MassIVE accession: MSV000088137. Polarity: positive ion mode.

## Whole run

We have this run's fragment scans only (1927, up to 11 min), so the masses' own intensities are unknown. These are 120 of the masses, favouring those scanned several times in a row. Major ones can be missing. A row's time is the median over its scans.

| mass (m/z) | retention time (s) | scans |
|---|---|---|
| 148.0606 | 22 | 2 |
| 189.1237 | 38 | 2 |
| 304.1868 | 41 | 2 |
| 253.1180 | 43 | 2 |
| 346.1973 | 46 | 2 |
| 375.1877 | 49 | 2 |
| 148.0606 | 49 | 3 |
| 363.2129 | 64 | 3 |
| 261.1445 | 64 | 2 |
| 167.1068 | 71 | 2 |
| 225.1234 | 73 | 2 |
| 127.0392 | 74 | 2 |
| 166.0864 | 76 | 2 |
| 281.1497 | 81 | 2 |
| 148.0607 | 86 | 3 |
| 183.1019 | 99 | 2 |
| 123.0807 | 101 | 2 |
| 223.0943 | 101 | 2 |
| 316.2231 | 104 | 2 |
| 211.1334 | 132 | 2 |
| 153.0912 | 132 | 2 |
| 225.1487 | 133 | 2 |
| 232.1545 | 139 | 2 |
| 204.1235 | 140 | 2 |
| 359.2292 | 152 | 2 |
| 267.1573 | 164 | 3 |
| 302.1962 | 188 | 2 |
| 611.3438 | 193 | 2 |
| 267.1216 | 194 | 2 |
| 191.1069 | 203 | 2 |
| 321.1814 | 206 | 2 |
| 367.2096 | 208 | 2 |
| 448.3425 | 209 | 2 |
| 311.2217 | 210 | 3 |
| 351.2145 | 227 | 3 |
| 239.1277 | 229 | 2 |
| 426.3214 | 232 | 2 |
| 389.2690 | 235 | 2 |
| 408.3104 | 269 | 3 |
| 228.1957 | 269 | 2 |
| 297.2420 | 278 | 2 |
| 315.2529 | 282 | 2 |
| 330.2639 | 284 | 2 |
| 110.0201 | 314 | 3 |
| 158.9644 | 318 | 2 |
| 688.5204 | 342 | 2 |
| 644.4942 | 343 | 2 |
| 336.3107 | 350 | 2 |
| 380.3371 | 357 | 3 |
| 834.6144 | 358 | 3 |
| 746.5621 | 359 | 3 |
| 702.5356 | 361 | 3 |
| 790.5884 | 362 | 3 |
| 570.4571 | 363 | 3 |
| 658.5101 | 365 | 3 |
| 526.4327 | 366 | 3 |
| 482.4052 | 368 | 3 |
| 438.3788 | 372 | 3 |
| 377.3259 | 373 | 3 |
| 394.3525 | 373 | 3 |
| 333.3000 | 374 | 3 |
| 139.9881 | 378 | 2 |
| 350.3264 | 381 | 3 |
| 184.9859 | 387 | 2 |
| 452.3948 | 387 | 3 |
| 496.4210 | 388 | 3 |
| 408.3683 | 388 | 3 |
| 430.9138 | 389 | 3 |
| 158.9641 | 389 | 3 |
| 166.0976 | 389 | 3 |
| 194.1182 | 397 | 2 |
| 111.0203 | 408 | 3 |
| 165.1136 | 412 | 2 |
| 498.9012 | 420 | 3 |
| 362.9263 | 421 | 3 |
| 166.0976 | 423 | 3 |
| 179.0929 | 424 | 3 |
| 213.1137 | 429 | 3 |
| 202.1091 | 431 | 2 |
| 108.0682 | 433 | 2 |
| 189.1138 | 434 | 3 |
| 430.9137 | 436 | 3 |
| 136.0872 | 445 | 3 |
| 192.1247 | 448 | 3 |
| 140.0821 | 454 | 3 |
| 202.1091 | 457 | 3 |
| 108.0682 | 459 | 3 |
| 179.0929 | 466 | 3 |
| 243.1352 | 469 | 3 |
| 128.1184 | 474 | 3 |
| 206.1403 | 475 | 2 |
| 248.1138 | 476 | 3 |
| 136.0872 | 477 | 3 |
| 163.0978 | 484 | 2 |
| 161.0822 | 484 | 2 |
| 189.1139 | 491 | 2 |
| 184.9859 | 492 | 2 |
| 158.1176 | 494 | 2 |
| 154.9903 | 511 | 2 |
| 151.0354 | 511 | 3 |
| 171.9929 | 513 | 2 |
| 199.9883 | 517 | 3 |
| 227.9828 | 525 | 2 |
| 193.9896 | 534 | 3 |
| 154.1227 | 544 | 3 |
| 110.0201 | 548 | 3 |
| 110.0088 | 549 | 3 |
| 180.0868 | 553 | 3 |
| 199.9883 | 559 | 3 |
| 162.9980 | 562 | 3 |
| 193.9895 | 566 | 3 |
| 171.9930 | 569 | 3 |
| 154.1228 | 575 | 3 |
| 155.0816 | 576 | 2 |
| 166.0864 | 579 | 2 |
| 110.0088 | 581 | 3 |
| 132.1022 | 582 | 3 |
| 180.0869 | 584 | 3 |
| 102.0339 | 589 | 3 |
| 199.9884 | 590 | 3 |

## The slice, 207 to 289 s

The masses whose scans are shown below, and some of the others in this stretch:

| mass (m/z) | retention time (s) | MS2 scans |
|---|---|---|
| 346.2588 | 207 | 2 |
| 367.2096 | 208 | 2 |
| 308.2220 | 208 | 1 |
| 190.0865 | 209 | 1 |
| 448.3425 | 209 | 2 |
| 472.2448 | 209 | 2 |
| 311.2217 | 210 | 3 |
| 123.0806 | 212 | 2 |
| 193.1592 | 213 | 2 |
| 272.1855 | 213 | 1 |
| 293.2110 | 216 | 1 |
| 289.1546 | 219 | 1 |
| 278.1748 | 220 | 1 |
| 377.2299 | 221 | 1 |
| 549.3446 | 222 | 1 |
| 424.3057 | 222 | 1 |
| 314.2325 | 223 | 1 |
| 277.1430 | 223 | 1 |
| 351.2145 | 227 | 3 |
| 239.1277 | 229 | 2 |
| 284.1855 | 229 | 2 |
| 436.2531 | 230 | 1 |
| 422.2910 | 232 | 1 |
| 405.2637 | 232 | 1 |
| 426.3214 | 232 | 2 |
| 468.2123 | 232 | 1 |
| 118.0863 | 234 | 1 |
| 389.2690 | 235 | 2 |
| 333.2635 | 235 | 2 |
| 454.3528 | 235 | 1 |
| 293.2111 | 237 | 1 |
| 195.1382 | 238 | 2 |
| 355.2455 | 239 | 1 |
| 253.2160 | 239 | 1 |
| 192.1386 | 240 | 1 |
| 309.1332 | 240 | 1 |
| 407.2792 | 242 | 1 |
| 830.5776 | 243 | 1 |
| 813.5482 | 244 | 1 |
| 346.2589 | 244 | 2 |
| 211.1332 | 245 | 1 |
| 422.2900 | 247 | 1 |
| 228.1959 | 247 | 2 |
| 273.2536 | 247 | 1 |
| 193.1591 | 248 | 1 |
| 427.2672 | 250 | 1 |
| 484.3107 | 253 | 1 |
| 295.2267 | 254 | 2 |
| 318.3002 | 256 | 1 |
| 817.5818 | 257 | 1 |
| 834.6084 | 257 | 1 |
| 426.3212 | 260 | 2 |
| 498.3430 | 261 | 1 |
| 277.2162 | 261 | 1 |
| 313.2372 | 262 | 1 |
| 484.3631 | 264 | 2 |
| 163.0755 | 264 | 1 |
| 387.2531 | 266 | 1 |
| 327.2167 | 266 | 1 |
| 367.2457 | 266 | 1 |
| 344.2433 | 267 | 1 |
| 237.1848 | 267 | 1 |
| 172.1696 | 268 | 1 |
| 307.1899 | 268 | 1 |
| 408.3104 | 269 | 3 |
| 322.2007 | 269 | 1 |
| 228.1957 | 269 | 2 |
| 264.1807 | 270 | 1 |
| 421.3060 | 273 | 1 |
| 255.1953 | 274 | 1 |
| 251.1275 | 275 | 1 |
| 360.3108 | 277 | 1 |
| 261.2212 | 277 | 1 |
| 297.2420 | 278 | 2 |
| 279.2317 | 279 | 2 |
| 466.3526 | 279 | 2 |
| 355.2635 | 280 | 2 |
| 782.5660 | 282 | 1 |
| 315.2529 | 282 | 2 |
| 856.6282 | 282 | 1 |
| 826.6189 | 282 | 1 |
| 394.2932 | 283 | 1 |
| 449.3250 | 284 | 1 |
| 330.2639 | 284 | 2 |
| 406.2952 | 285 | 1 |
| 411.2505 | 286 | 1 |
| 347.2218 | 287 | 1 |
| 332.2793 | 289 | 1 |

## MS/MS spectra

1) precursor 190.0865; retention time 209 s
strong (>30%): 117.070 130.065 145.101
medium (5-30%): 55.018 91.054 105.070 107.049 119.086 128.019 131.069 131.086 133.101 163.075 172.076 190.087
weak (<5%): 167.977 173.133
Likely formula C11H11NO2 ([M+H]+, ion C11H12NO2+). Estimated probability 0.81.
Peaks: 55.018 C3H3O+; 91.054 C7H7+; 105.070 C8H9+; 107.049 C7H7O+; 117.070 C9H9+; 119.086 C9H11+; 130.065 C9H8N+; 131.086 C10H11+; 163.075 C10H11O2+; 172.076 C11H10NO+; 190.087 precursor
Structure candidates for C11H11NO2 [M+H]+, most likely first: Indole-3-propionic acid, O=C(O)CCc1c[nH]c2ccccc12: 0.15; 3-[4-(cyanomethyl)phenyl]propanoic acid, N#CCc1ccc(CCC(=O)O)cc1: 0.04; other: 0.81

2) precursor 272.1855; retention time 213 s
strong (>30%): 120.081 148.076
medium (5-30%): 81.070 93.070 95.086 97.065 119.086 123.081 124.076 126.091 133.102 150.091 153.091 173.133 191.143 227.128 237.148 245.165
The ion is C14H26NO4+. Estimated probability 0.96.
Peaks: 81.070 C6H9+; 93.070 C7H9+; 95.086 C7H11+; 97.065 C6H9O+; 119.086 C9H11+; 123.081 C8H11O+; 133.102 C10H13+; 153.091 C9H13O2+; 173.133 C13H17+; 191.143 C13H19O+; 227.128 C12H19O4+; 237.148 C14H21O3+

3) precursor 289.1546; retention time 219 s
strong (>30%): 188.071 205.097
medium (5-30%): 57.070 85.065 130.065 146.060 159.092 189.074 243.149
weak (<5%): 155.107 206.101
Level 3: C16H20N2O3 | [M+H]+ | Trp-C5:0 or isomer | c1(CC(NC(=O)CCCC)C(=O)O)c[nH]c2ccccc12.
Peaks: 57.070 C4H9+; 85.065 C5H9O+; 130.065 C9H8N+; 146.060 C9H8NO+; 159.092 C10H11N2+; 188.071 C11H10NO2+; 205.097 C11H13N2O2+; 243.149 C15H19N2O+

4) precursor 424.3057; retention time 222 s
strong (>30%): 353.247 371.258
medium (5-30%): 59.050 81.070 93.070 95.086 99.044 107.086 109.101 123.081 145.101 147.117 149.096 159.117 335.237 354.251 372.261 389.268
The ion is C24H42NO5+. Estimated probability 1.00.
Peaks: 59.050 C3H7O+; 81.070 C6H9+; 93.070 C7H9+; 95.086 C7H11+; 99.044 C5H7O2+; 107.086 C8H11+; 109.101 C8H13+; 123.081 C8H11O+; 145.101 C11H13+; 147.117 C11H15+; 149.096 C10H13O+; 159.117 C12H15+; 335.237 C24H31O+; 353.247 C24H33O2+; 371.258 C24H35O3+; 389.268 C24H37O4+

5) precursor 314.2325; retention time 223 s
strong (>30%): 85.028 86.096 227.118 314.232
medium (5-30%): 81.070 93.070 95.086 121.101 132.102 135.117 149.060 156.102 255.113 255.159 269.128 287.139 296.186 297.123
[M+H]+ of CAR 10:1, C17H31NO4 (rule-based lipid annotation).
Peaks: 81.070 C6H9+; 85.028 C4H5O2+; 86.096 C5H12N+; 93.070 C7H9+; 95.086 C7H11+; 121.101 C9H13+; 132.102 C6H14NO2+; 135.117 C10H15+; 149.060 C9H9O2+; 156.102 C8H14NO2+; 255.159 C14H23O4+; 314.232 precursor

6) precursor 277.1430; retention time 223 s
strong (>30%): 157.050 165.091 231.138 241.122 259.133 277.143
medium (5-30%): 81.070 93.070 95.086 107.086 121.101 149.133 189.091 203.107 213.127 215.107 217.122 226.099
The ion is C16H21O4+. Estimated probability 0.99.
Peaks: 81.070 C6H9+; 93.070 C7H9+; 95.086 C7H11+; 107.086 C8H11+; 121.101 C9H13+; 149.133 C11H17+; 157.050 C7H9O4+; 165.091 C10H13O2+; 189.091 C12H13O2+; 203.107 C13H15O2+; 213.127 C15H17O+; 215.107 C14H15O2+; 217.122 C14H17O2+; 226.099 C15H14O2+•; 231.138 C15H19O2+; 241.122 C16H17O2+; 259.133 C16H19O3+; 277.143 precursor
Structure candidates, most likely first: CC1=C(C)C(=O)C(CCC2(C)CCC(=O)O2)=C(C)C1=O as [M+H]+: 0.11; CC(=CCC1=C(C)C(=O)C(C)=C(C)C1=O)CCC(=O)O as [M+H]+: 0.07; Tocopheronic acid, CC1=C(C)C(=O)C(CCC(C)(O)CCC(=O)O)=C(C)C1=O as [M+H-H2O]+: 0.06; other: 0.76

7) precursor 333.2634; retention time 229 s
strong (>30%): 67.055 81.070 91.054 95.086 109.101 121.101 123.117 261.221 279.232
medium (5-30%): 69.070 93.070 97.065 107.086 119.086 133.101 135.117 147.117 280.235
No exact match. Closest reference: 13,14-dihydro Prostaglandin F1-alpha, CCCCCC(O)CCC1C(O)CC(O)C1CCCCCCC(=O)O ([M+H]+ 359.2792), shifted by -26.0157 (-C2H2). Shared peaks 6, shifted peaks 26. Formula C18H36O5, [M+H]+. Probably C2H2 fewer; the site is not known. The formula is firmer than the structure.
Peaks: 67.055 C5H7+; 69.070 C5H9+; 81.070 C6H9+; 91.054 C7H7+; 93.070 C7H9+; 95.086 C7H11+; 107.086 C8H11+; 109.101 C8H13+; 119.086 C9H11+; 121.101 C9H13+; 123.117 C9H15+; 133.101 C10H13+; 135.117 C10H15+; 147.117 C11H15+; 261.221 C18H29O+; 279.232 C18H31O2+

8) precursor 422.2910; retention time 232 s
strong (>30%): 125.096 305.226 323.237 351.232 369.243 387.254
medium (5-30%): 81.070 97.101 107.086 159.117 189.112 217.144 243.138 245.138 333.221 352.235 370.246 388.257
[M+NH4]+ of C24H36O5; a weak lead is 3a-7,12-diketo-cholanic-acid, CC(CCC(=O)O)C1CCC2C3C(=O)CC4CC(O)CCC4(C)C3CC(=O)C12C or something close to it. Estimated probability 0.63.
Peaks: 81.070 C6H9+; 97.101 C7H13+; 107.086 C8H11+; 125.096 C8H13O+; 159.117 C12H15+; 189.112 C9H17O4+; 217.144 C11H21O4+; 245.138 C12H21O5+; 305.226 C23H29+; 323.237 C23H31O+; 333.221 C24H29O+; 351.232 C24H31O2+; 369.243 C24H33O3+; 387.254 C24H35O4+
Structure candidates for C24H36O5 [M+NH4]+, most likely first: 3a-7,12-diketo-cholanic-acid, CC(CCC(=O)O)C1CCC2C3C(=O)CC4CC(O)CCC4(C)C3CC(=O)C12C: 0.33; 3alpha-Hydroxy-1,7-dioxo-5beta-cholan-24-oic Acid, CC(CCC(=O)O)C1CCC2C3C(=O)CC4CC(O)CC(=O)C4(C)C3CCC12C: 0.05; CC(CCC(=O)O)C1CCC2C3CC(=O)C4CC(=O)CCC4(C)C3CC(O)C12C: 0.03; other: 0.59

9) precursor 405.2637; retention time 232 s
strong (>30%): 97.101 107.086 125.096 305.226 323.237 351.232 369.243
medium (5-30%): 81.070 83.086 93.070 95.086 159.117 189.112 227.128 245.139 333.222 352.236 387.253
Appears at about the same time as scan 8, and the two masses fit one molecule, C24H36O5, as [M+NH4]+ there and [M+H]+ here. So this ion is probably C24H37O5+.
Peaks: 81.070 C6H9+; 83.086 C6H11+; 93.070 C7H9+; 95.086 C7H11+; 97.101 C7H13+; 107.086 C8H11+; 125.096 C8H13O+; 159.117 C12H15+; 189.112 C9H17O4+; 227.128 C12H19O4+; 245.139 C12H21O5+; 305.226 C23H29+; 323.237 C23H31O+; 333.222 C24H29O+; 351.232 C24H31O2+; 369.243 C24H33O3+; 387.253 C24H35O4+

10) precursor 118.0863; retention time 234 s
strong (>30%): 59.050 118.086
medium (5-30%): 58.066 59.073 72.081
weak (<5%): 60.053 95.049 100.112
The ion is C5H12NO2+. Estimated probability 0.99.
Peaks: 58.066 C3H8N+; 59.050 C3H7O+; 72.081 C4H10N+; 118.086 precursor

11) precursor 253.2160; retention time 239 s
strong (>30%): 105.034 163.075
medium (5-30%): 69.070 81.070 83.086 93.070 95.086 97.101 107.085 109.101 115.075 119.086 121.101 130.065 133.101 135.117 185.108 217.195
The ion is C16H29O2+. Estimated probability 0.99.
Peaks: 69.070 C5H9+; 81.070 C6H9+; 83.086 C6H11+; 93.070 C7H9+; 95.086 C7H11+; 97.101 C7H13+; 107.085 C8H11+; 109.101 C8H13+; 115.075 C6H11O2+; 119.086 C9H11+; 121.101 C9H13+; 133.101 C10H13+; 135.117 C10H15+; 217.195 C16H25+

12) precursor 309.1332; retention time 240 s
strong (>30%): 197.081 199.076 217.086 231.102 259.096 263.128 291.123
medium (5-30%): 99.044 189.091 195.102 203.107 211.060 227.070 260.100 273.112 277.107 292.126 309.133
Likely formula C16H20O6 ([M+H]+, ion C16H21O6+). Estimated probability 0.82.
Peaks: 99.044 C5H7O2+; 189.091 C12H13O2+; 195.102 C11H15O3+; 197.081 C10H13O4+; 199.076 C13H11O2+; 203.107 C13H15O2+; 211.060 C10H11O5+; 217.086 C13H13O3+; 227.070 C14H11O3+; 231.102 C14H15O3+; 259.096 C15H15O4+; 263.128 C15H19O4+; 273.112 C16H17O4+; 277.107 C15H17O5+; 291.123 C16H19O5+; 309.133 precursor
Structure candidates for C16H20O6 [M+H]+, most likely first: COC1=C(OC)C(=O)C(CC=C(C)CCC(=O)O)=C(C)C1=O: 0.10; COC1=C(OC)C(=O)C(CCC2(C)CCC(=O)O2)=C(C)C1=O: 0.07; COCC12C(=O)C(OC)=CC(=O)C1CC=C(C)C2CC(=O)O: 0.05; other: 0.78

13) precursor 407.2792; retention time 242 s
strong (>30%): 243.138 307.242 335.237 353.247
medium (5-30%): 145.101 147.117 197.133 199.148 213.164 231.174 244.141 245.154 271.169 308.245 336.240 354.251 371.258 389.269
Neutral formula C24H38O5 ([M+H]+); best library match 3-alpha-7-beta-12-keto, SMILES CC(CCC(=O)O)C1CCC2C3C(O)CC4CC(O)CCC4(C)C3CC(=O)C12C.
Peaks: 145.101 C11H13+; 147.117 C11H15+; 197.133 C15H17+; 199.148 C15H19+; 213.164 C16H21+; 231.174 C16H23O+; 245.154 C16H21O2+; 307.242 C23H31+; 335.237 C24H31O+; 353.247 C24H33O2+; 371.258 C24H35O3+; 389.269 C24H37O4+

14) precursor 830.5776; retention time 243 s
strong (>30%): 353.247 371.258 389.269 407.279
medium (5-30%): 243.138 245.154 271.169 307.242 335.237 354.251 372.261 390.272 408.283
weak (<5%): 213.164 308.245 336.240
Elutes with scan 13, and the two masses fit one molecule, C24H38O5, as [M+H]+ there and [2M+NH4]+ here. The ion is then C48H80NO10+.
Peaks: 213.164 C16H21+; 243.138 C16H19O2+; 245.154 C16H21O2+; 271.169 C18H23O2+; 307.242 C23H31+; 335.237 C24H31O+; 353.247 C24H33O2+; 371.258 C24H35O3+; 389.269 C24H37O4+; 407.279 C24H39O5+

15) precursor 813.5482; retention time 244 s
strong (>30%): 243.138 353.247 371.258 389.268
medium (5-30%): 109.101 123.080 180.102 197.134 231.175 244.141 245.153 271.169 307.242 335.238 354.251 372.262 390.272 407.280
Appears at about the same time as scan 13, and together they fit one molecule, C24H38O5, as [M+H]+ there and [2M+H]+ here. So this ion is probably C48H77O10+.
Peaks: 109.101 C8H13+; 123.080 C8H11O+; 197.134 C15H17+; 231.175 C16H23O+; 243.138 C16H19O2+; 271.169 C18H23O2+; 307.242 C23H31+; 335.238 C24H31O+; 353.247 C24H33O2+; 371.258 C24H35O3+; 389.268 C24H37O4+; 407.280 C24H39O5+

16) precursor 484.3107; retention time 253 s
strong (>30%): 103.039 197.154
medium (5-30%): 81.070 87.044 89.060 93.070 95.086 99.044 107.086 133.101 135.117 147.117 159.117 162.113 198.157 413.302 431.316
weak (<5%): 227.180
Likely formula C22H42O10 ([M+NH4]+, ion C22H46NO10+). Estimated probability 0.82.
Peaks: 81.070 C6H9+; 87.044 C4H7O2+; 89.060 C4H9O2+; 93.070 C7H9+; 95.086 C7H11+; 99.044 C5H7O2+; 103.039 C4H7O3+; 107.086 C8H11+; 133.101 C10H13+; 135.117 C10H15+; 147.117 C11H15+; 159.117 C12H15+; 162.113 C7H16NO3+; 197.154 C12H21O2+; 227.180 C17H23+

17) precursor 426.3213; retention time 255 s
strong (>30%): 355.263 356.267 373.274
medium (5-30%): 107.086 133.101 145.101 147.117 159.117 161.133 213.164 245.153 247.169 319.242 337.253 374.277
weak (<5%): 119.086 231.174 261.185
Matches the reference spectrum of cholic acid. Formula C24H40O5, ion [M+NH4]+, structure CC(CCC(=O)O)C1CCC2C3C(O)CC4CC(O)CCC4(C)C3CC(O)C12C.
Peaks: 107.086 C8H11+; 119.086 C9H11+; 133.101 C10H13+; 145.101 C11H13+; 147.117 C11H15+; 159.117 C12H15+; 161.133 C12H17+; 213.164 C16H21+; 337.253 C24H33O+; 355.263 C24H35O2+; 373.274 C24H37O3+

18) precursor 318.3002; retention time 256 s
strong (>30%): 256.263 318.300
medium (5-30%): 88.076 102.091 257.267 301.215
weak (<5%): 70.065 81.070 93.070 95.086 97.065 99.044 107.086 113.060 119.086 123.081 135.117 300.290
Best ion formula, uncertain: C18H40NO3+. Estimated probability 0.88.
Peaks: 70.065 C4H8N+; 81.070 C6H9+; 88.076 C4H10NO+; 93.070 C7H9+; 95.086 C7H11+; 97.065 C6H9O+; 99.044 C5H7O2+; 102.091 C5H12NO+; 107.086 C8H11+; 113.060 C6H9O2+; 119.086 C9H11+; 123.081 C8H11O+; 135.117 C10H15+; 256.263 C16H34NO+; 300.290 C18H38NO2+; 318.300 precursor

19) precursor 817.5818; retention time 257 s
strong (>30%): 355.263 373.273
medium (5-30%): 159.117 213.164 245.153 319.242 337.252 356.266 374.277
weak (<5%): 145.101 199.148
Appears at about the same time as scan 17, and together they fit one molecule, C24H40O5, as [M+NH4]+ there and [2M+H]+ here. The ion is then C48H81O10+.
Peaks: 145.101 C11H13+; 159.117 C12H15+; 199.148 C15H19+; 213.164 C16H21+; 245.153 C16H21O2+; 319.242 C24H31+; 337.252 C24H33O+; 355.263 C24H35O2+; 373.273 C24H37O3+

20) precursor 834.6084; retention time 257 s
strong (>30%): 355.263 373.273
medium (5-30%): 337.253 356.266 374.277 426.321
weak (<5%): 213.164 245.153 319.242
Elutes with scan 17, and the two masses fit one molecule, C24H40O5, as [M+NH4]+ there and [2M+NH4]+ here. So this ion is probably C48H84NO10+.
Peaks: 213.164 C16H21+; 245.153 C16H21O2+; 319.242 C24H31+; 337.253 C24H33O+; 355.263 C24H35O2+; 373.273 C24H37O3+; 426.321 C24H44NO5+

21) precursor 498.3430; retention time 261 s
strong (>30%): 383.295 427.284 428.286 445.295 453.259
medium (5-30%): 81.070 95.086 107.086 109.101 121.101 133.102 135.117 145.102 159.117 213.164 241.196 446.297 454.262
Likely formula C27H44O7 ([M+NH4]+, ion C27H48NO7+). Estimated probability 0.95.
Peaks: 81.070 C6H9+; 95.086 C7H11+; 107.086 C8H11+; 109.101 C8H13+; 121.101 C9H13+; 133.102 C10H13+; 135.117 C10H15+; 145.102 C11H13+; 159.117 C12H15+; 213.164 C16H21+; 241.196 C18H25+; 383.295 C26H39O2+; 427.284 C27H39O4+; 445.295 C27H41O5+
Structure candidates for C27H44O7 [M+NH4]+, most likely first: CC(CCCC(C(=O)O)C(=O)O)C1CCC2C3C(O)CC4CC(O)CCC4(C)C3CC(O)C12C (in silico): 0.13; other: 0.87

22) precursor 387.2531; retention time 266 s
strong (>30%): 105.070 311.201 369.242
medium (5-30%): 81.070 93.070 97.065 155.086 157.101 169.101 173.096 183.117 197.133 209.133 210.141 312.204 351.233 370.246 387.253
The ion is C24H35O4+. Estimated probability 1.00.
Peaks: 81.070 C6H9+; 93.070 C7H9+; 97.065 C6H9O+; 105.070 C8H9+; 155.086 C12H11+; 157.101 C12H13+; 169.101 C13H13+; 173.096 C12H13O+; 183.117 C14H15+; 197.133 C15H17+; 209.133 C16H17+; 210.141 C16H18+•; 311.201 C21H27O2+; 351.233 C24H31O2+; 369.242 C24H33O3+; 387.253 precursor
Structure candidates, most likely first: 12alpha-hydroxy-3-oxochola-4,6-dien-24-oate, CC(CCC(=O)O)C1CCC2C3C=CC4=CC(=O)CCC4(C)C3CC(O)C12C as [M+H]+: 0.30; 7alpha,12alpha-dihydroxy-3-oxochol-4-en-24-oate, CC(CCC(=O)O)C1CCC2C3C(O)CC4=CC(=O)CCC4(C)C3CC(O)C12C as [M+H-H2O]+: 0.05; other: 0.65

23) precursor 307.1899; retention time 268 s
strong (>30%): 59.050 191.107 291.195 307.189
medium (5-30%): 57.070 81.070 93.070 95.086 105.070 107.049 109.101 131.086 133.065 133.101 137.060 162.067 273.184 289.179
The ion is C18H27O4+. Estimated probability 0.95.
Peaks: 57.070 C4H9+; 59.050 C3H7O+; 81.070 C6H9+; 93.070 C7H9+; 95.086 C7H11+; 105.070 C8H9+; 107.049 C7H7O+; 109.101 C8H13+; 131.086 C10H11+; 133.065 C9H9O+; 133.101 C10H13+; 137.060 C8H9O2+; 162.067 C10H10O2+•; 191.107 C12H15O2+; 289.179 C18H25O3+; 307.189 precursor

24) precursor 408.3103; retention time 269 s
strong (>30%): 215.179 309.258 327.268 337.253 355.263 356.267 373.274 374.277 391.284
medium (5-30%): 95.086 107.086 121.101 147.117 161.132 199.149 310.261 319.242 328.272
The ion is C24H42NO4+. Estimated probability 1.00.
Peaks: 95.086 C7H11+; 107.086 C8H11+; 121.101 C9H13+; 147.117 C11H15+; 161.132 C12H17+; 199.149 C15H19+; 215.179 C16H23+; 309.258 C23H33+; 319.242 C24H31+; 327.268 C23H35O+; 337.253 C24H33O+; 355.263 C24H35O2+; 373.274 C24H37O3+; 391.284 C24H39O4+

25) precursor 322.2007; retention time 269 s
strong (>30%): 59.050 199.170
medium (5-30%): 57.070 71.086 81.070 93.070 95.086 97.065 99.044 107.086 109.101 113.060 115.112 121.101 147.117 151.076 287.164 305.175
Best ion formula, uncertain: C18H28NO4+. Estimated probability 0.84.
Peaks: 57.070 C4H9+; 59.050 C3H7O+; 71.086 C5H11+; 81.070 C6H9+; 93.070 C7H9+; 95.086 C7H11+; 97.065 C6H9O+; 99.044 C5H7O2+; 107.086 C8H11+; 109.101 C8H13+; 113.060 C6H9O2+; 115.112 C7H15O+; 121.101 C9H13+; 147.117 C11H15+; 151.076 C9H11O2+; 199.170 C12H23O2+; 287.164 C18H23O3+; 305.175 C18H25O4+

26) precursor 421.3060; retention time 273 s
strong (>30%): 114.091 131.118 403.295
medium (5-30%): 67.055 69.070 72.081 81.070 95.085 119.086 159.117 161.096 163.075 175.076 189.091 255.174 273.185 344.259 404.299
Likely formula C24H40N2O4 ([M+H]+, ion C24H41N2O4+). Estimated probability 0.80.
Peaks: 67.055 C5H7+; 69.070 C5H9+; 72.081 C4H10N+; 81.070 C6H9+; 95.085 C7H11+; 114.091 C6H12NO+; 119.086 C9H11+; 131.118 C6H15N2O+; 159.117 C12H15+; 161.096 C11H13O+; 163.075 C10H11O2+; 175.076 C11H11O2+; 189.091 C12H13O2+; 273.185 C18H25O2+; 344.259 C22H34NO2+; 403.295 C24H39N2O3+

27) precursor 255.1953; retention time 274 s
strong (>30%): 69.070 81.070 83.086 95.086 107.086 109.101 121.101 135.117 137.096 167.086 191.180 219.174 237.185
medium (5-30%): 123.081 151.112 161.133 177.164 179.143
Level 3: related to the [M+H]+ ion of 1-methyl-4-(6-methylhept-5-en-2-yl)-2,3-dioxabicyclo[2.2.2]oct-5-ene, CC(C)=CCCC(C)C12C=CC(C)(CC1)OO2, with +H2O (+18.0106 Da). (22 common, 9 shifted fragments) That gives C15H27O3+. The formula is firmer than the structure.
Peaks: 69.070 C5H9+; 81.070 C6H9+; 83.086 C6H11+; 95.086 C7H11+; 107.086 C8H11+; 109.101 C8H13+; 121.101 C9H13+; 123.081 C8H11O+; 135.117 C10H15+; 137.096 C9H13O+; 151.112 C10H15O+; 161.133 C12H17+; 177.164 C13H21+; 179.143 C12H19O+; 191.180 C14H23+; 219.174 C15H23O+; 237.185 C15H25O2+

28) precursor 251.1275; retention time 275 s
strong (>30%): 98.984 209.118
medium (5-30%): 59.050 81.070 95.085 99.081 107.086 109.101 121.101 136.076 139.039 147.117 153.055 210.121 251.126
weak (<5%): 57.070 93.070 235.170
Best ion formula, uncertain: C14H19O4+. Estimated probability 0.60.
Peaks: 57.070 C4H9+; 59.050 C3H7O+; 81.070 C6H9+; 93.070 C7H9+; 95.085 C7H11+; 99.081 C6H11O+; 107.086 C8H11+; 109.101 C8H13+; 121.101 C9H13+; 139.039 C7H7O3+; 147.117 C11H15+; 153.055 C8H9O3+; 209.118 C12H17O3+; 251.126 precursor

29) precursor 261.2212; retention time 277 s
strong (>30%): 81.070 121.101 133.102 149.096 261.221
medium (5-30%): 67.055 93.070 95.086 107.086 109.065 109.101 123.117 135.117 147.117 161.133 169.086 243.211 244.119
The ion is C18H29O+. Estimated probability 1.00.
Peaks: 67.055 C5H7+; 81.070 C6H9+; 93.070 C7H9+; 95.086 C7H11+; 107.086 C8H11+; 109.065 C7H9O+; 109.101 C8H13+; 121.101 C9H13+; 123.117 C9H15+; 133.102 C10H13+; 135.117 C10H15+; 147.117 C11H15+; 149.096 C10H13O+; 161.133 C12H17+; 243.211 C18H27+; 261.221 precursor

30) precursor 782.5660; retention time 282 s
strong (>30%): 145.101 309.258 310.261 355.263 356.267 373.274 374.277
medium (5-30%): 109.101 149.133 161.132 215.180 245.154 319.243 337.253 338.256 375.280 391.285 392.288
Best ion formula, uncertain: C48H77O8+. The selected precursor is its M+1 isotope peak. Estimated probability 0.65.

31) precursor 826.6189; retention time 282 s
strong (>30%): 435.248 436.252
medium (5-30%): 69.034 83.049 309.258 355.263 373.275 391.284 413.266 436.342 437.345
Best ion formula, uncertain: C50H84NO8+. This ion alone may not settle the call.

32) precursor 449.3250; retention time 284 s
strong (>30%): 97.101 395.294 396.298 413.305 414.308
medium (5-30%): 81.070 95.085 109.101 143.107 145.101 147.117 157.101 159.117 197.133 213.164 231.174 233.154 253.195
The ion is C27H45O5+. Estimated probability 1.00.
Peaks: 81.070 C6H9+; 95.085 C7H11+; 97.101 C7H13+; 109.101 C8H13+; 143.107 C8H15O2+; 145.101 C11H13+; 147.117 C11H15+; 157.101 C12H13+; 159.117 C12H15+; 197.133 C15H17+; 213.164 C16H21+; 231.174 C16H23O+; 233.154 C15H21O2+; 395.294 C27H39O2+; 413.305 C27H41O3+

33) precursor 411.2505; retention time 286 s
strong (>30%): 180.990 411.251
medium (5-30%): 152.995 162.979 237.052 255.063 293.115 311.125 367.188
Likely formula C24H36O4 ([M+Na]+, ion C24H36NaO4+). This ion alone may not settle the call. Estimated probability 0.91.
Peaks: 255.063 C13H12NaO4+; 311.125 C17H20NaO4+; 367.188 C21H28NaO4+; 411.251 precursor

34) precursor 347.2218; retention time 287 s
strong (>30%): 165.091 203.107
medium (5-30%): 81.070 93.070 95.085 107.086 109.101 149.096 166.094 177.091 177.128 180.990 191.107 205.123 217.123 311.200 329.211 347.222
The ion is C21H31O4+. Estimated probability 1.00.
Peaks: 81.070 C6H9+; 93.070 C7H9+; 95.085 C7H11+; 107.086 C8H11+; 109.101 C8H13+; 149.096 C10H13O+; 165.091 C10H13O2+; 177.091 C11H13O2+; 177.128 C12H17O+; 191.107 C12H15O2+; 203.107 C13H15O2+; 205.123 C13H17O2+; 217.123 C14H17O2+; 329.211 C21H29O3+; 347.222 precursor

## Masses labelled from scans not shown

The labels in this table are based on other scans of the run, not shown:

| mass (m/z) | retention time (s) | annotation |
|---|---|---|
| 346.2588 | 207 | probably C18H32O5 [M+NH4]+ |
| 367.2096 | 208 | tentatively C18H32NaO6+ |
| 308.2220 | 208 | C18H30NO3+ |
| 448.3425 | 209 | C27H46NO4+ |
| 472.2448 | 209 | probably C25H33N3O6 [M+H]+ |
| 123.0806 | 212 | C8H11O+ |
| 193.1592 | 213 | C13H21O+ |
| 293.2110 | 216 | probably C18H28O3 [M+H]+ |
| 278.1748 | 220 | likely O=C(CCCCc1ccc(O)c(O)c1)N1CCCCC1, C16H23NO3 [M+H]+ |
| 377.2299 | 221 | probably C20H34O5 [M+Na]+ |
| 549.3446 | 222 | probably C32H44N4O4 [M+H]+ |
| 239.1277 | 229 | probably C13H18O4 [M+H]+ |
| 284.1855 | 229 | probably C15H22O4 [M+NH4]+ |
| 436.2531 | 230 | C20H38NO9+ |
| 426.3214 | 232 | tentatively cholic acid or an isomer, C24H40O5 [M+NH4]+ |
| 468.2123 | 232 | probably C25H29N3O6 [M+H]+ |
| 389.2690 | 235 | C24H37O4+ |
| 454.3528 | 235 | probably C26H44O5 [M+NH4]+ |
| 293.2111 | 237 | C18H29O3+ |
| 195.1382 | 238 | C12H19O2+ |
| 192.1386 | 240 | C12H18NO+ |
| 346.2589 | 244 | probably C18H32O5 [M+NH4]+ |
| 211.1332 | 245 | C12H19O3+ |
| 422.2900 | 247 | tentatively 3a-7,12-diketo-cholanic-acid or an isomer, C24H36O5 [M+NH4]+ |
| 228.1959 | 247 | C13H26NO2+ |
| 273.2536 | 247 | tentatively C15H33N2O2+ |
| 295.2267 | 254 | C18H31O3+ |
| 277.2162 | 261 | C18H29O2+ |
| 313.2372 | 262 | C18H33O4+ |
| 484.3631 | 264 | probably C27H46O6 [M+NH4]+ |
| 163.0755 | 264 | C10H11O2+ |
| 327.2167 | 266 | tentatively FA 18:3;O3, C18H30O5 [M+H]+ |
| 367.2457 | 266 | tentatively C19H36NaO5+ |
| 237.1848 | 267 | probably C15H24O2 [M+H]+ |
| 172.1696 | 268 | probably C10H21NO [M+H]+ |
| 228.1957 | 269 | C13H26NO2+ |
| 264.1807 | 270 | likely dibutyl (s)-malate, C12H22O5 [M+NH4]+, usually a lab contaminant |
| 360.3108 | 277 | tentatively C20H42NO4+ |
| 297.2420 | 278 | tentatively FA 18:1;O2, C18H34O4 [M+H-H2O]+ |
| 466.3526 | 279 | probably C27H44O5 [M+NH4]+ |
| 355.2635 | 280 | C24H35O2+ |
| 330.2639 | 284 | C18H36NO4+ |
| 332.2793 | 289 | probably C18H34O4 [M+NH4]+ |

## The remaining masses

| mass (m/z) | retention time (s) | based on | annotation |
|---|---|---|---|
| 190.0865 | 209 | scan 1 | probably C11H11NO2 [M+H]+ |
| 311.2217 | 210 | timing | probably [M+H-H2O]+ of the molecule that gives 346.2588 (C18H32O5) |
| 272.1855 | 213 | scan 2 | C14H26NO4+ |
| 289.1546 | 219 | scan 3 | tentatively Trp-C5:0 or an isomer, C16H20N2O3 [M+H]+ |
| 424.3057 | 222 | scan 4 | C24H42NO5+ |
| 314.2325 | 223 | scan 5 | CAR 10:1, C17H31NO4 [M+H]+ |
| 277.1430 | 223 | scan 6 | C16H21O4+ |
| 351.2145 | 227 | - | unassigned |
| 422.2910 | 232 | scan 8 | tentatively 3a-7,12-diketo-cholanic-acid or an isomer, C24H36O5 [M+NH4]+ |
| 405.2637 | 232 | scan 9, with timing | probably [M+H]+ of the molecule that gives 422.2910 (tentatively 3a-7,12-diketo-cholanic-acid or an isomer) |
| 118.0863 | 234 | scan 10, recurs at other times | C5H12NO2+ (perhaps background, or a peak's tail) |
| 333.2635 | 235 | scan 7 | probably C18H36O5 [M+H]+ |
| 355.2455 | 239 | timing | probably [M+Na]+ of the molecule that gives 333.2635 (C18H36O5) |
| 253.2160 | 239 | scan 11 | C16H29O2+ |
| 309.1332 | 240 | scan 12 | probably C16H20O6 [M+H]+ |
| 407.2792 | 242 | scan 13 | putatively 3-alpha-7-beta-12-keto, C24H38O5 [M+H]+ |
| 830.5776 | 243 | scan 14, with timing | probably [2M+NH4]+ of the molecule that gives 407.2792 (putatively 3-alpha-7-beta-12-keto) |
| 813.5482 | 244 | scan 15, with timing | probably [2M+H]+ of the molecule that gives 407.2792 (putatively 3-alpha-7-beta-12-keto) |
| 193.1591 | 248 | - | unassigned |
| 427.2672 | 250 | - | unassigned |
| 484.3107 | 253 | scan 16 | probably C22H42O10 [M+NH4]+ |
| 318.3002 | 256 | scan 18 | tentatively C18H40NO3+ |
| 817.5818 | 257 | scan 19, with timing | probably [2M+H]+ of the molecule that gives 426.3212 (putatively cholic acid) |
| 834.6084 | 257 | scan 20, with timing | probably [2M+NH4]+ of the molecule that gives 426.3212 (putatively cholic acid) |
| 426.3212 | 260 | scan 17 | putatively cholic acid, C24H40O5 [M+NH4]+ |
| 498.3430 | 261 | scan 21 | probably C27H44O7 [M+NH4]+ |
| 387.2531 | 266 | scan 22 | C24H35O4+ |
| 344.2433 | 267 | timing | probably [M+NH4]+ of the molecule that gives 327.2167 (tentatively FA 18:3;O3) |
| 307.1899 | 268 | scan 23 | C18H27O4+ |
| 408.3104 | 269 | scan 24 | C24H42NO4+ |
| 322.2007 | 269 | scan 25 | tentatively C18H28NO4+ |
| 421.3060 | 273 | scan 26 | probably C24H40N2O4 [M+H]+ |
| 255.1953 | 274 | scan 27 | C15H27O3+ |
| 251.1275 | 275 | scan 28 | tentatively C14H19O4+ |
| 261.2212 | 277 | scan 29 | C18H29O+ |
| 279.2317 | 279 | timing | probably [M+H-2H2O]+ of the molecule that gives 297.2420 (tentatively FA 18:1;O2) |
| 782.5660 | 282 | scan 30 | perhaps an isotope peak of C48H77O8+ |
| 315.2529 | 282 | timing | probably [M+H]+ of the molecule that gives 297.2420 (tentatively FA 18:1;O2) |
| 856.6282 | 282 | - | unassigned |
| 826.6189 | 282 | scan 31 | tentatively C50H84NO8+ |
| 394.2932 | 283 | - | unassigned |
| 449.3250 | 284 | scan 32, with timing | probably [M+H]+ of the molecule that gives 466.3526 (C27H44O5) |
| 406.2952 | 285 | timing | probably [M+NH4]+ of the molecule that gives 411.2505 (C24H36O4) |
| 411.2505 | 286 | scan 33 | probably C24H36O4 [M+Na]+ |
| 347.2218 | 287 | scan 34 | C21H31O4+ |

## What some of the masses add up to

- At 207 s, 2 masses probably come from one molecule, C18H32O5: 346.2588 [M+NH4]+ and 311.2217 [M+H-H2O]+.
- At 232 s, 2 masses probably come from one molecule, tentatively 3a-7,12-diketo-cholanic-acid or an isomer (C24H36O5): 422.2910 [M+NH4]+ and 405.2637 [M+H]+.
- At 235 s, 2 masses probably come from one molecule, C18H36O5: 333.2635 [M+H]+ and 355.2455 [M+Na]+.
- At 242 s, 3 masses probably come from one molecule, putatively 3-alpha-7-beta-12-keto (C24H38O5): 407.2792 [M+H]+, 813.5482 [2M+H]+ and 830.5776 [2M+NH4]+.
- At 260 s, 3 masses probably come from one molecule, putatively cholic acid (C24H40O5): 426.3212 [M+NH4]+, 817.5818 [2M+H]+ and 834.6084 [2M+NH4]+.
- At 266 s, 2 masses probably come from one molecule, tentatively FA 18:3;O3 (C18H30O5): 327.2167 [M+H]+ and 344.2433 [M+NH4]+.
- At 278 s, 3 masses probably come from one molecule, tentatively FA 18:1;O2 (C18H34O4): 297.2420 [M+H-H2O]+, 315.2529 [M+H]+ and 279.2317 [M+H-2H2O]+.
- At 279 s, 2 masses probably come from one molecule, C27H44O5: 466.3526 [M+NH4]+ and 449.3250 [M+H]+.
- At 286 s, 2 masses probably come from one molecule, C24H36O4: 411.2505 [M+Na]+ and 406.2952 [M+NH4]+.